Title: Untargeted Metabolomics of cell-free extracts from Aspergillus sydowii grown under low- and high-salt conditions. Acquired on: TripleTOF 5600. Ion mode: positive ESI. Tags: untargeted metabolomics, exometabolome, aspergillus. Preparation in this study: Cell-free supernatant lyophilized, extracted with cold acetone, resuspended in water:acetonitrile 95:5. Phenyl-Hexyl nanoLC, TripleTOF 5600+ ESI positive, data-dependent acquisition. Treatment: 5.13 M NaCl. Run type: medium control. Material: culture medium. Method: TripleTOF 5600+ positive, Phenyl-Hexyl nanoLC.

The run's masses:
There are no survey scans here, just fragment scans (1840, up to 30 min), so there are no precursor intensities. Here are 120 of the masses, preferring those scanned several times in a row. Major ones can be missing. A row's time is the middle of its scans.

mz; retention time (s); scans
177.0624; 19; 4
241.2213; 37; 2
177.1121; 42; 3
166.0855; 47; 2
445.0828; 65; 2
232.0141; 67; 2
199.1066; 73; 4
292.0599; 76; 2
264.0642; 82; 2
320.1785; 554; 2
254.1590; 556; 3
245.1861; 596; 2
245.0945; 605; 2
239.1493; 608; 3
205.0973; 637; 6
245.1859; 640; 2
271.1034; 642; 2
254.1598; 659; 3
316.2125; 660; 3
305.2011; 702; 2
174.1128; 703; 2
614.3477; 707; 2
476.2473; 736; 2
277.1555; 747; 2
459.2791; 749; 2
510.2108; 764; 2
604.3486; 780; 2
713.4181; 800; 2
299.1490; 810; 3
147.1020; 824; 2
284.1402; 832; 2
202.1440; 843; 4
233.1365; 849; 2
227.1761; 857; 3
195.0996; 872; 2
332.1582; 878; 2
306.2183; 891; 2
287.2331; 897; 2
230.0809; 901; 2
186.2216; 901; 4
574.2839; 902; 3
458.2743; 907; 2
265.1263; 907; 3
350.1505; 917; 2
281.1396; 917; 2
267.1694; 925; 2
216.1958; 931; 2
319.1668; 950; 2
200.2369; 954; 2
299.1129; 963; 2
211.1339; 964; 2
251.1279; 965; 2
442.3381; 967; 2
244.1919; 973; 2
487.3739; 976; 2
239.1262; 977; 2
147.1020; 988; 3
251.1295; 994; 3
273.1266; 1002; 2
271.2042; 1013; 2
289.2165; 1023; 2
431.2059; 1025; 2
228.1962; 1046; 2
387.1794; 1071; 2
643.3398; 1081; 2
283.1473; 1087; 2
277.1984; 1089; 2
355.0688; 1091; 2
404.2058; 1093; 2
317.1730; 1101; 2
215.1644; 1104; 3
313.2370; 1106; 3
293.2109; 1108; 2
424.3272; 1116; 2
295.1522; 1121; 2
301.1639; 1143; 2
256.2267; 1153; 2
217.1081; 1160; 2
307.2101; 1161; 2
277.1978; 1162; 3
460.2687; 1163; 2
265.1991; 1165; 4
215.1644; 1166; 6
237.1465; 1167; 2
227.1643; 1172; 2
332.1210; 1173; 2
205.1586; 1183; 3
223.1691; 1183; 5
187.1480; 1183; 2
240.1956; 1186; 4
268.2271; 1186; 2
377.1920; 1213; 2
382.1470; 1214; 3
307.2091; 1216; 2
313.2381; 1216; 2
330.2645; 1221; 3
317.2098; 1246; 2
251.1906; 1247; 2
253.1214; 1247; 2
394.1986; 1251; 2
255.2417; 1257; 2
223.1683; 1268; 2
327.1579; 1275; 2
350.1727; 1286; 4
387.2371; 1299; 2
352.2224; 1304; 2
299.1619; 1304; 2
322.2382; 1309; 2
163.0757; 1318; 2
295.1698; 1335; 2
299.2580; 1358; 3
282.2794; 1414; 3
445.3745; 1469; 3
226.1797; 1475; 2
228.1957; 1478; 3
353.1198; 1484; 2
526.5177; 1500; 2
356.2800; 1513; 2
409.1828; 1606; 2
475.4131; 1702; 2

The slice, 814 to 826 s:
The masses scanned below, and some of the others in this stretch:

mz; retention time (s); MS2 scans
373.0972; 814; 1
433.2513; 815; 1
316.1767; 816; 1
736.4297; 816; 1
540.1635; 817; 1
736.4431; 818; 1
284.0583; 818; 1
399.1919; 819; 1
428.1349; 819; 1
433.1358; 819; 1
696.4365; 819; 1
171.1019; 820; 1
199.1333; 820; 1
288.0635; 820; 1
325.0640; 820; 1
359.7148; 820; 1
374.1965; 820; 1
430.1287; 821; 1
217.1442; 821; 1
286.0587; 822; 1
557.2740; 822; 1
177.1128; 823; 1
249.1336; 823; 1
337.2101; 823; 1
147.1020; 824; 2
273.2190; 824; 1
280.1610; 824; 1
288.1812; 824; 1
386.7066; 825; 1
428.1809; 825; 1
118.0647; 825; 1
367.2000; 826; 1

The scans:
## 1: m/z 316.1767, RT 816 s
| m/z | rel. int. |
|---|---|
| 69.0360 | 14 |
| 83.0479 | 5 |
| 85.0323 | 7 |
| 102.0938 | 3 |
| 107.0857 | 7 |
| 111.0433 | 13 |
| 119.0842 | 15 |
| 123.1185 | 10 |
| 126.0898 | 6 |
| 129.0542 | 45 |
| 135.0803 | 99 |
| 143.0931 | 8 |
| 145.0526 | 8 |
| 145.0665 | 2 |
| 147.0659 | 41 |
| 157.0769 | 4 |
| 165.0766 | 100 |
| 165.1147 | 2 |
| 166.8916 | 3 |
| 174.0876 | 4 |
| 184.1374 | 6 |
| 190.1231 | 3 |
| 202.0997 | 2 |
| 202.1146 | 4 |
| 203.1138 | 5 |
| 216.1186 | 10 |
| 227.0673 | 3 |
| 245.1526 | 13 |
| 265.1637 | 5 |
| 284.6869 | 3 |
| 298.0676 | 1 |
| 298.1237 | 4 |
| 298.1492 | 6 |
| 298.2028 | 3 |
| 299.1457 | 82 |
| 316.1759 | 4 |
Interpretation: C15H26NO6+; most likely C15H22O6 as [M+NH4]+. No structure assigned.
Ranked candidates for C15H22O6 [M+NH4]+:
Cc1ccc(C2OC(CO)C(O)C(C(O)CO)O2)cc1C (0.18)
Cc1ccc(C2OCC(O)C(C(O)C(O)CO)O2)c(C)c1 (0.05)
other (0.77)
Annotated peaks:
316.1759 precursor
165.0766 C6H13O5+
147.0659 C6H11O4+
135.0803 C9H11O+
129.0542 C6H9O3+
123.1185 C9H15+
119.0842 C9H11+
111.0433 C6H7O2+
107.0857 C8H11+
83.0479 C5H7O+

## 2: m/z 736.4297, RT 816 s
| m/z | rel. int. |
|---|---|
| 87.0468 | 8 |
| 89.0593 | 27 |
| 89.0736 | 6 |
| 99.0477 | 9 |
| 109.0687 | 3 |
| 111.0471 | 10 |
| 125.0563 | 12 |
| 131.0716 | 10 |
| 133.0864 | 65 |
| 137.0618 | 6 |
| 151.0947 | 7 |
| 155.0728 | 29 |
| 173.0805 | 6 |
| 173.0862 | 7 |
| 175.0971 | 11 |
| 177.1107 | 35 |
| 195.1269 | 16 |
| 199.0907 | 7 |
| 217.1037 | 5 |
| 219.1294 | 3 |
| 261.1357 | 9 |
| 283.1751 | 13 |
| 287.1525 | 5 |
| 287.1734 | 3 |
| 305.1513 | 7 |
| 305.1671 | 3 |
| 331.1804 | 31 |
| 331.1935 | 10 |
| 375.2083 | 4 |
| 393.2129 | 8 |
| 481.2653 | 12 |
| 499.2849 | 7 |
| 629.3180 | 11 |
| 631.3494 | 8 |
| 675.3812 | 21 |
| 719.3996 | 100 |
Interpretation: Best ion formula, uncertain: C32H66NO17+.
Annotated peaks:
675.3812 C30H59O16+
631.3494 C28H55O15+
393.2129 C18H33O9+
375.2083 C29H27+
305.1513 C21H21O2+
283.1751 C12H27O7+
261.1357 C12H21O6+
217.1037 C17H13+
175.0971 C8H15O4+
173.0805 C8H13O4+
133.0864 C6H13O3+
131.0716 C6H11O3+
89.0593 C4H9O2+

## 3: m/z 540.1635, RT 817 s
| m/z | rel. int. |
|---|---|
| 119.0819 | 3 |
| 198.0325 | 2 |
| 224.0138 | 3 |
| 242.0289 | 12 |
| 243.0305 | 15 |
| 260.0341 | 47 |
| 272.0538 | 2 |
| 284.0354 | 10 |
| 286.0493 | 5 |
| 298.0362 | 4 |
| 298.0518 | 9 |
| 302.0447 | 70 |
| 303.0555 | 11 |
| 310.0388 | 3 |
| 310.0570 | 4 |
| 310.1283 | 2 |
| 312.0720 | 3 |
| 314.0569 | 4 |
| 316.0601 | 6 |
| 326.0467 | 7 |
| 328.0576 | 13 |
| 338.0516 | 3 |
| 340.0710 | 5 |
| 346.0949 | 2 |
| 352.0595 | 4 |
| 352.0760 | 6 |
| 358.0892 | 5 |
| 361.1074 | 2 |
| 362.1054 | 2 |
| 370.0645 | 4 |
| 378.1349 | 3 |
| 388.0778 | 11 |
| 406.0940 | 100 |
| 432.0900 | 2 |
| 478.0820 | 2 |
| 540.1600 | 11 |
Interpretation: Candidate ion formulas, none certain: C29H27NNaO8+ 0.10.

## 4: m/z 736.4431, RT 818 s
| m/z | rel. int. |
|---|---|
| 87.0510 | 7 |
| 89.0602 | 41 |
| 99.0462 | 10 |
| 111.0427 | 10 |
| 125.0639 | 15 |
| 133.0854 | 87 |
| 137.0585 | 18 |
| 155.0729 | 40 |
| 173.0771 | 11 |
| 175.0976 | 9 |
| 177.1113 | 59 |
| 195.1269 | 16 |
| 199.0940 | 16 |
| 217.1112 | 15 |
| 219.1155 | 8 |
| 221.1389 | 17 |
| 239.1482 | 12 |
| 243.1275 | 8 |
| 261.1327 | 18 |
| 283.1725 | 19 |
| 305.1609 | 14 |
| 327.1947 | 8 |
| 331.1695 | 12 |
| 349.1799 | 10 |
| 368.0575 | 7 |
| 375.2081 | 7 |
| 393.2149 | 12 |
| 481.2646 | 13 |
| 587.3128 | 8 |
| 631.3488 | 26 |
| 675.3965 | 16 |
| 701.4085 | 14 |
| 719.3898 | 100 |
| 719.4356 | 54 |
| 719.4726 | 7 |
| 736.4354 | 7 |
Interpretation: Mass differences fit H2O + NH3 to 701.4085. Low-mass fragments fit 89.0602 C4H9O2+. Possible markers: 89.0602 (polyethylene glycol unit).

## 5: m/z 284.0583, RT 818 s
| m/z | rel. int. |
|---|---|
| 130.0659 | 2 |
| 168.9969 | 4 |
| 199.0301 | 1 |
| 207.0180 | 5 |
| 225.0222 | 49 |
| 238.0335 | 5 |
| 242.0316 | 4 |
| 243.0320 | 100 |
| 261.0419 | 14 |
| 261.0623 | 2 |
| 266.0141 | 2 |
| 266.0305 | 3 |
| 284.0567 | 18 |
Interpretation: Candidate ion formulas, none certain: C12H14NO5S+ 0.72. Top candidate: [M+H]+ of C12H13NO5S. If C12H14NO5S+: peaks explained: 243.0320 C10H11O5S+, 225.0222 C10H9O4S+, 168.9969 C7H5O3S+.

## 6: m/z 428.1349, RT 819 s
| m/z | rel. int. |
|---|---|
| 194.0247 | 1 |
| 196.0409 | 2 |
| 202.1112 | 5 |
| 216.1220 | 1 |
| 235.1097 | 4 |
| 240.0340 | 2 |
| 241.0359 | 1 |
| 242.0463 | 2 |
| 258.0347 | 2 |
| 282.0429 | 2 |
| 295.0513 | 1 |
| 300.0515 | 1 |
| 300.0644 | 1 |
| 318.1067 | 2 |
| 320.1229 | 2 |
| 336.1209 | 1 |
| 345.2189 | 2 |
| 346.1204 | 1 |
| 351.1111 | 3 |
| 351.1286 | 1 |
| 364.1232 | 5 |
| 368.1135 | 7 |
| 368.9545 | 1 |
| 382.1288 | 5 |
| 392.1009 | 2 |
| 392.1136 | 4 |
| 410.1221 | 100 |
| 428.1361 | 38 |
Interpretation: Mass differences fit H2O to 410.1221.

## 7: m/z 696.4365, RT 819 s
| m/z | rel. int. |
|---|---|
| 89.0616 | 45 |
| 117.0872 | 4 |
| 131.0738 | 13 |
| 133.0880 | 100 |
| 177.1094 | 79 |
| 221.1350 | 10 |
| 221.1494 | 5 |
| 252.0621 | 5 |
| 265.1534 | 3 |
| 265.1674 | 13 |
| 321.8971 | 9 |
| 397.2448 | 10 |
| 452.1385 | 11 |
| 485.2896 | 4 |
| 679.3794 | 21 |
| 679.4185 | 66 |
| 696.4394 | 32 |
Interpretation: Best ion formula, uncertain: C30H66NO16+. This scan alone may not settle the call.
Annotated peaks:
696.4394 precursor
679.4185 C30H63O16+
221.1350 C17H17+

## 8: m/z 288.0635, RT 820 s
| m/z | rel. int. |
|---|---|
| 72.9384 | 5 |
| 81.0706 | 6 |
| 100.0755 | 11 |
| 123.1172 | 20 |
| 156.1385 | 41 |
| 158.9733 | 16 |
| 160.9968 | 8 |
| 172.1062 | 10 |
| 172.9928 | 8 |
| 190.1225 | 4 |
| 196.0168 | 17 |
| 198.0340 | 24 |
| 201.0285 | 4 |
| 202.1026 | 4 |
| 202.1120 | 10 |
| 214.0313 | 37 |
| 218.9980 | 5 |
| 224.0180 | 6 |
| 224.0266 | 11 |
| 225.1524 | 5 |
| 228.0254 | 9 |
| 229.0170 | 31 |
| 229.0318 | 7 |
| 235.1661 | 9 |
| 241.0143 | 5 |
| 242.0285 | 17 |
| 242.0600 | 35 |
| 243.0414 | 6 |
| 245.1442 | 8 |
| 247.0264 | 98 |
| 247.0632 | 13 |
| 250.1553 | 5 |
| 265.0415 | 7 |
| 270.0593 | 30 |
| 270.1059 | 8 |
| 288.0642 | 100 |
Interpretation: Mass differences fit CH2O2 to 242.0600. Low-mass fragments fit 123.1172 C9H15+, 81.0706 C6H9+.

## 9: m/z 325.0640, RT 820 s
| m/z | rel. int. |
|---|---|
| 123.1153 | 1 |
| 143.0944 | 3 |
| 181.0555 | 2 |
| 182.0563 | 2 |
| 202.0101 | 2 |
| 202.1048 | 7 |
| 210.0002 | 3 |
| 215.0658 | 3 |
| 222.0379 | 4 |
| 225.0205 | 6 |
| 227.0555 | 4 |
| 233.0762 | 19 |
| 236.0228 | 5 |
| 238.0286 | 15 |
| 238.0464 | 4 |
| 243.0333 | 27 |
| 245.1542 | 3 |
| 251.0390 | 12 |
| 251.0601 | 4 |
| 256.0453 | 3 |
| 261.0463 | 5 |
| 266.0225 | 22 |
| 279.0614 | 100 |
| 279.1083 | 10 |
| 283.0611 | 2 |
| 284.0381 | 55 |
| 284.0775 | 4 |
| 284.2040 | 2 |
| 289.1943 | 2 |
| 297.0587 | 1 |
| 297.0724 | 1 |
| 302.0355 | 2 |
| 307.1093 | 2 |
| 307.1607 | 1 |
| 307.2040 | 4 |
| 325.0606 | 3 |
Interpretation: Candidate ion formulas, none certain: C17H13N2O3S+ 0.76. Top candidate: [M+H]+ of C17H12N2O3S. If C17H13N2O3S+: peaks explained: 284.0381 C15H10NO3S+, 279.0614 C16H11N2OS+.

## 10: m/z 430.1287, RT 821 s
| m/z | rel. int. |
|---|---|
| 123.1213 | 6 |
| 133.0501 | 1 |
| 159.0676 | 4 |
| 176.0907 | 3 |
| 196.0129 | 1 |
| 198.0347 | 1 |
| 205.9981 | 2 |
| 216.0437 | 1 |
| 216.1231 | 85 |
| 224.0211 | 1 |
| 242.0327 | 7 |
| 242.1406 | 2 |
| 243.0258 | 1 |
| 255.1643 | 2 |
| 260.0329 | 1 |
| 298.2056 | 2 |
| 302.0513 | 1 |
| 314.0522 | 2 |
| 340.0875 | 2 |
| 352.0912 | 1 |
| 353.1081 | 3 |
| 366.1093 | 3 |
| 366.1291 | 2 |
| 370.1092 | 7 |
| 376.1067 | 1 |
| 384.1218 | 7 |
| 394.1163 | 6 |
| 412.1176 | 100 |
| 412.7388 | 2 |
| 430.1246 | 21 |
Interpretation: Mass differences fit H2O to 412.1176. Candidate ion formulas, none certain: C18H25NO9P+ 0.19.

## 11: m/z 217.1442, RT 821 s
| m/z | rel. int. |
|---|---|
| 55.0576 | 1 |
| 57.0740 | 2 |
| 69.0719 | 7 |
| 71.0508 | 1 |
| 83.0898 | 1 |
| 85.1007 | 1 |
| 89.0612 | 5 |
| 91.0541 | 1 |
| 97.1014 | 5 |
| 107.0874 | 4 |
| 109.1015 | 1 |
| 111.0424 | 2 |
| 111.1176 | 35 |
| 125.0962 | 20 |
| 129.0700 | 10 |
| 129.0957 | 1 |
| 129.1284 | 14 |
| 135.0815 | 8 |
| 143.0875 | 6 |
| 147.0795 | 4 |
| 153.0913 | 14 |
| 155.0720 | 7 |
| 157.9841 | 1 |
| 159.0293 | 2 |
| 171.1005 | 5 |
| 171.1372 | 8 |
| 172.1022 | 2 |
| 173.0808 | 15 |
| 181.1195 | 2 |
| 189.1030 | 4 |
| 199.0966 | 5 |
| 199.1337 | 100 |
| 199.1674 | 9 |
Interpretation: C11H21O4+; most likely C11H20O4 as [M+H]+. No structure assigned.
Annotated peaks:
199.1337 C11H19O3+
173.0808 C8H13O4+
171.1372 C10H19O2+
171.1005 C9H15O3+
155.0720 C8H11O3+
153.0913 C9H13O2+
135.0815 C9H11O+
129.1284 C8H17O+
129.0700 C10H9+
125.0962 C8H13O+
111.1176 C8H15+
97.1014 C7H13+
89.0612 C4H9O2+

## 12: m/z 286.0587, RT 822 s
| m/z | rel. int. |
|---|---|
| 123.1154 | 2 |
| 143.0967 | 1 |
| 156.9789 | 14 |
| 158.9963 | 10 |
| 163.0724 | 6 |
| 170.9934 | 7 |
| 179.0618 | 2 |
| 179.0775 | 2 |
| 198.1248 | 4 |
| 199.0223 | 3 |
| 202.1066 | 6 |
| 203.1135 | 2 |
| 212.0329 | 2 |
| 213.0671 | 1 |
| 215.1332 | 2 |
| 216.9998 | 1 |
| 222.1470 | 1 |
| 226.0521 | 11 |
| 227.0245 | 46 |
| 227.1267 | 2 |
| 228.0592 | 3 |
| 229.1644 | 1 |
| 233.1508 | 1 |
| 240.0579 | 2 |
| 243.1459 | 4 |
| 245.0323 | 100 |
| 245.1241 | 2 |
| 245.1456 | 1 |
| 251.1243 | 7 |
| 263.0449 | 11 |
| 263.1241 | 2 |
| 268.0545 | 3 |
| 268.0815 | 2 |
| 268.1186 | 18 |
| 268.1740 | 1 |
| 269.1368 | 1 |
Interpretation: Candidate ion formulas, none certain: C8H16NO8S+ 0.12.

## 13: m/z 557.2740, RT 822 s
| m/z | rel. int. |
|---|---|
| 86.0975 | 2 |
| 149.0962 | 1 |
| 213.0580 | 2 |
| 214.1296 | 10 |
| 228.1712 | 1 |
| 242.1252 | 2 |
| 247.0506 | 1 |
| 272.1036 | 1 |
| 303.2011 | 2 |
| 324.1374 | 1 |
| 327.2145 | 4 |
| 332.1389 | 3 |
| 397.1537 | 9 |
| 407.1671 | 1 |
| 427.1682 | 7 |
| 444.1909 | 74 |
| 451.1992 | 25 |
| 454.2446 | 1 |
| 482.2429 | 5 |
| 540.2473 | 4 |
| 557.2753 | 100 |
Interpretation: Best ion formula, uncertain: C24H41N6O7S+.
Annotated peaks:
557.2753 precursor
540.2473 C24H38N5O7S+
482.2429 C22H36N5O5S+
444.1909 C18H30N5O6S+
214.1296 C8H16N5O2+

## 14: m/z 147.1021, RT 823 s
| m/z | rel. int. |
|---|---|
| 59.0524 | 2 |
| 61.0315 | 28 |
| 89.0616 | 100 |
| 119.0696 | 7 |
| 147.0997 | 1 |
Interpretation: Best ion formula, uncertain: C7H15O3+. This scan alone may not settle the call. Much of the strong signal is not assigned to this ion.

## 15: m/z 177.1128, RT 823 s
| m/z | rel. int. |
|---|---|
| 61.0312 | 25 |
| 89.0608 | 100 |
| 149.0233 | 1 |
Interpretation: Ion formula C8H17O4+; adduct and structure open.
Annotated peaks:
89.0608 C4H9O2+

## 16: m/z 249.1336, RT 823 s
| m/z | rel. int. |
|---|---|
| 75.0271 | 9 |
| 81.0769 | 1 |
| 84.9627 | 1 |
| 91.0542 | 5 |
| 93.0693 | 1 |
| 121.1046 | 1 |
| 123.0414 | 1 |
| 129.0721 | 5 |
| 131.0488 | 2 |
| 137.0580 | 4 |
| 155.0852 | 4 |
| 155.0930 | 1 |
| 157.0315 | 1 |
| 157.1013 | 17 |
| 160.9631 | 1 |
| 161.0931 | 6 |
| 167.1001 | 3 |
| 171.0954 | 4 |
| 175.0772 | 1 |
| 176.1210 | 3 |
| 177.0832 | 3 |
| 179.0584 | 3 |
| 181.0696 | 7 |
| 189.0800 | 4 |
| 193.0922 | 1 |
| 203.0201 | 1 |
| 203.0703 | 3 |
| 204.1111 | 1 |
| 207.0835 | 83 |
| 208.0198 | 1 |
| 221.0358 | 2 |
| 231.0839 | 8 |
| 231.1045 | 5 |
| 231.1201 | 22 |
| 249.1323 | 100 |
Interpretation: Best ion formula, uncertain: C15H21OS+.
Annotated peaks:
249.1323 precursor
231.1201 C15H19S+
207.0835 C12H15OS+
181.0696 C10H13OS+
157.1013 C12H13+
155.0852 C12H11+
129.0721 C7H13S+
91.0542 C7H7+
75.0271 C3H7S+

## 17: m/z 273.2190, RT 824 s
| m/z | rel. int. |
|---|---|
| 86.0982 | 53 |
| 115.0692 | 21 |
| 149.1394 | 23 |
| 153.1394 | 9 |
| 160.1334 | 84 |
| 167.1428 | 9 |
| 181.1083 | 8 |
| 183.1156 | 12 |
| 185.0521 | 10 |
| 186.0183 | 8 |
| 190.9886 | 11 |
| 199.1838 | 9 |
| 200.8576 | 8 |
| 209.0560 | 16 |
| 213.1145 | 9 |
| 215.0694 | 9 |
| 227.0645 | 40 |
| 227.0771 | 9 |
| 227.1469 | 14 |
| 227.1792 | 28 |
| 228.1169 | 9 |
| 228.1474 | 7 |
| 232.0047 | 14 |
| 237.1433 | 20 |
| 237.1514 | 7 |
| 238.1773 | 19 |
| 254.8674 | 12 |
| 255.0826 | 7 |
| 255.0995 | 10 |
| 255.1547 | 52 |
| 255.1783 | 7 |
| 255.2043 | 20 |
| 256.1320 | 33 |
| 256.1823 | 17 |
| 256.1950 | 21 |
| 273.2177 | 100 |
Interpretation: Mass differences fit C2H6O to 227.1792. Low-mass fragments fit 153.1394 C9H17N2+, 86.0982 C5H12N+. Possible markers: 86.0982 (leucine or isoleucine immonium).

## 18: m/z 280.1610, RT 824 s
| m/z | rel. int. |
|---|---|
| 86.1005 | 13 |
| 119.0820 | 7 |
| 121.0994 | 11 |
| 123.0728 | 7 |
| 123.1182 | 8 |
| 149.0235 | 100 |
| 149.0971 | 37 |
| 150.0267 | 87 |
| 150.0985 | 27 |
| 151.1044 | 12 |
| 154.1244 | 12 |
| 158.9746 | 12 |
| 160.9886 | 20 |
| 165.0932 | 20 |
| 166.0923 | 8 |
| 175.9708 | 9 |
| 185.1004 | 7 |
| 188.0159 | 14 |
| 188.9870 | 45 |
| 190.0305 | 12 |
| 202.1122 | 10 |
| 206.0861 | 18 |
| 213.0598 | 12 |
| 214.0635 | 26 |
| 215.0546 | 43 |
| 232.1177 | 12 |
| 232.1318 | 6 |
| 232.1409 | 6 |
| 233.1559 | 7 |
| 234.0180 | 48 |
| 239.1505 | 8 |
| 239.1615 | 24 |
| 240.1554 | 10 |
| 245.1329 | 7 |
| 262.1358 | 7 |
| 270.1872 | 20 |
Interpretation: Mass differences fit C6H6 to 202.1122. Low-mass fragments fit 123.1182 C9H15+.

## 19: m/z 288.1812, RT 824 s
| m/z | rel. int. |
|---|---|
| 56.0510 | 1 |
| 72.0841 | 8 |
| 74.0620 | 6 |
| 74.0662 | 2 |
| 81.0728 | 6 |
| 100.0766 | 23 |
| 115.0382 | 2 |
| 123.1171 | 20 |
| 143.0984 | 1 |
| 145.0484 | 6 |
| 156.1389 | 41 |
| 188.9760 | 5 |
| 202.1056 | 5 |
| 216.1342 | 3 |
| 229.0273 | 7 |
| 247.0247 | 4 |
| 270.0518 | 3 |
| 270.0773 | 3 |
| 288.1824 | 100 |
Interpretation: C14H26NO5+; most likely C14H25NO5 as [M+H]+. No structure assigned. This scan alone may not settle the call.
Ranked candidates for C14H25NO5 [M+H]+:
COC(=O)CCC(=O)OC1CC(C)(C)N(O)C(C)(C)C1 (0.07)
CC1(C)CC(OC(=O)CCCC(=O)O)CC(C)(C)N1O (in silico) (0.05)
CC(CC(=O)O)C(=O)OC1CC(C)(C)N(O)C(C)(C)C1 (0.04)
other (0.84)
Annotated peaks:
288.1824 precursor
156.1389 C9H18NO+
145.0484 C6H9O4+
123.1171 C9H15+
115.0382 C5H7O3+
100.0766 C5H10NO+

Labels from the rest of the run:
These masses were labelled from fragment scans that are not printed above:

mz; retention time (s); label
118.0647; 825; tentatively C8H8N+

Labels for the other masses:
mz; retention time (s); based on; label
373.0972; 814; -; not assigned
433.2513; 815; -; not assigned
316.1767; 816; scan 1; probably C15H22O6 [M+NH4]+
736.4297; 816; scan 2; tentatively C32H66NO17+
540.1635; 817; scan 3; not assigned
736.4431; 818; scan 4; not assigned
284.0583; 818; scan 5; not assigned
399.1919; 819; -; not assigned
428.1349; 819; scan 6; not assigned
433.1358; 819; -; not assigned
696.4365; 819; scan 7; tentatively C30H66NO16+
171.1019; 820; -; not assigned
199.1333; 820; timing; probably [M+H-H2O]+ of the molecule that gives 217.1442 (C11H20O4)
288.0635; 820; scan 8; not assigned
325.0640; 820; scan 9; not assigned
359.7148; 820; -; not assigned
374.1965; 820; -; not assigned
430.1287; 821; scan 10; not assigned
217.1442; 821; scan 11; probably C11H20O4 [M+H]+
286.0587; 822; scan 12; not assigned
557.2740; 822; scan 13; tentatively C24H41N6O7S+
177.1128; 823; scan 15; C8H17O4+
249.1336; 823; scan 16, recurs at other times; tentatively C15H21OS+ (perhaps background, or a peak's tail)
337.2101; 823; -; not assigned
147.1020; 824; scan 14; tentatively C7H15O3+ (the spectrum may be mixed)
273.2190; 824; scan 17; not assigned
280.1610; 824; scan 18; not assigned
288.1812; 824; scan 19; probably C14H25NO5 [M+H]+
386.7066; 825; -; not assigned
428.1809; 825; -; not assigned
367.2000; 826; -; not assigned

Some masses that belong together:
- At 821 s, 2 masses probably come from one molecule, C11H20O4: 217.1442 [M+H]+ and 199.1333 [M+H-H2O]+.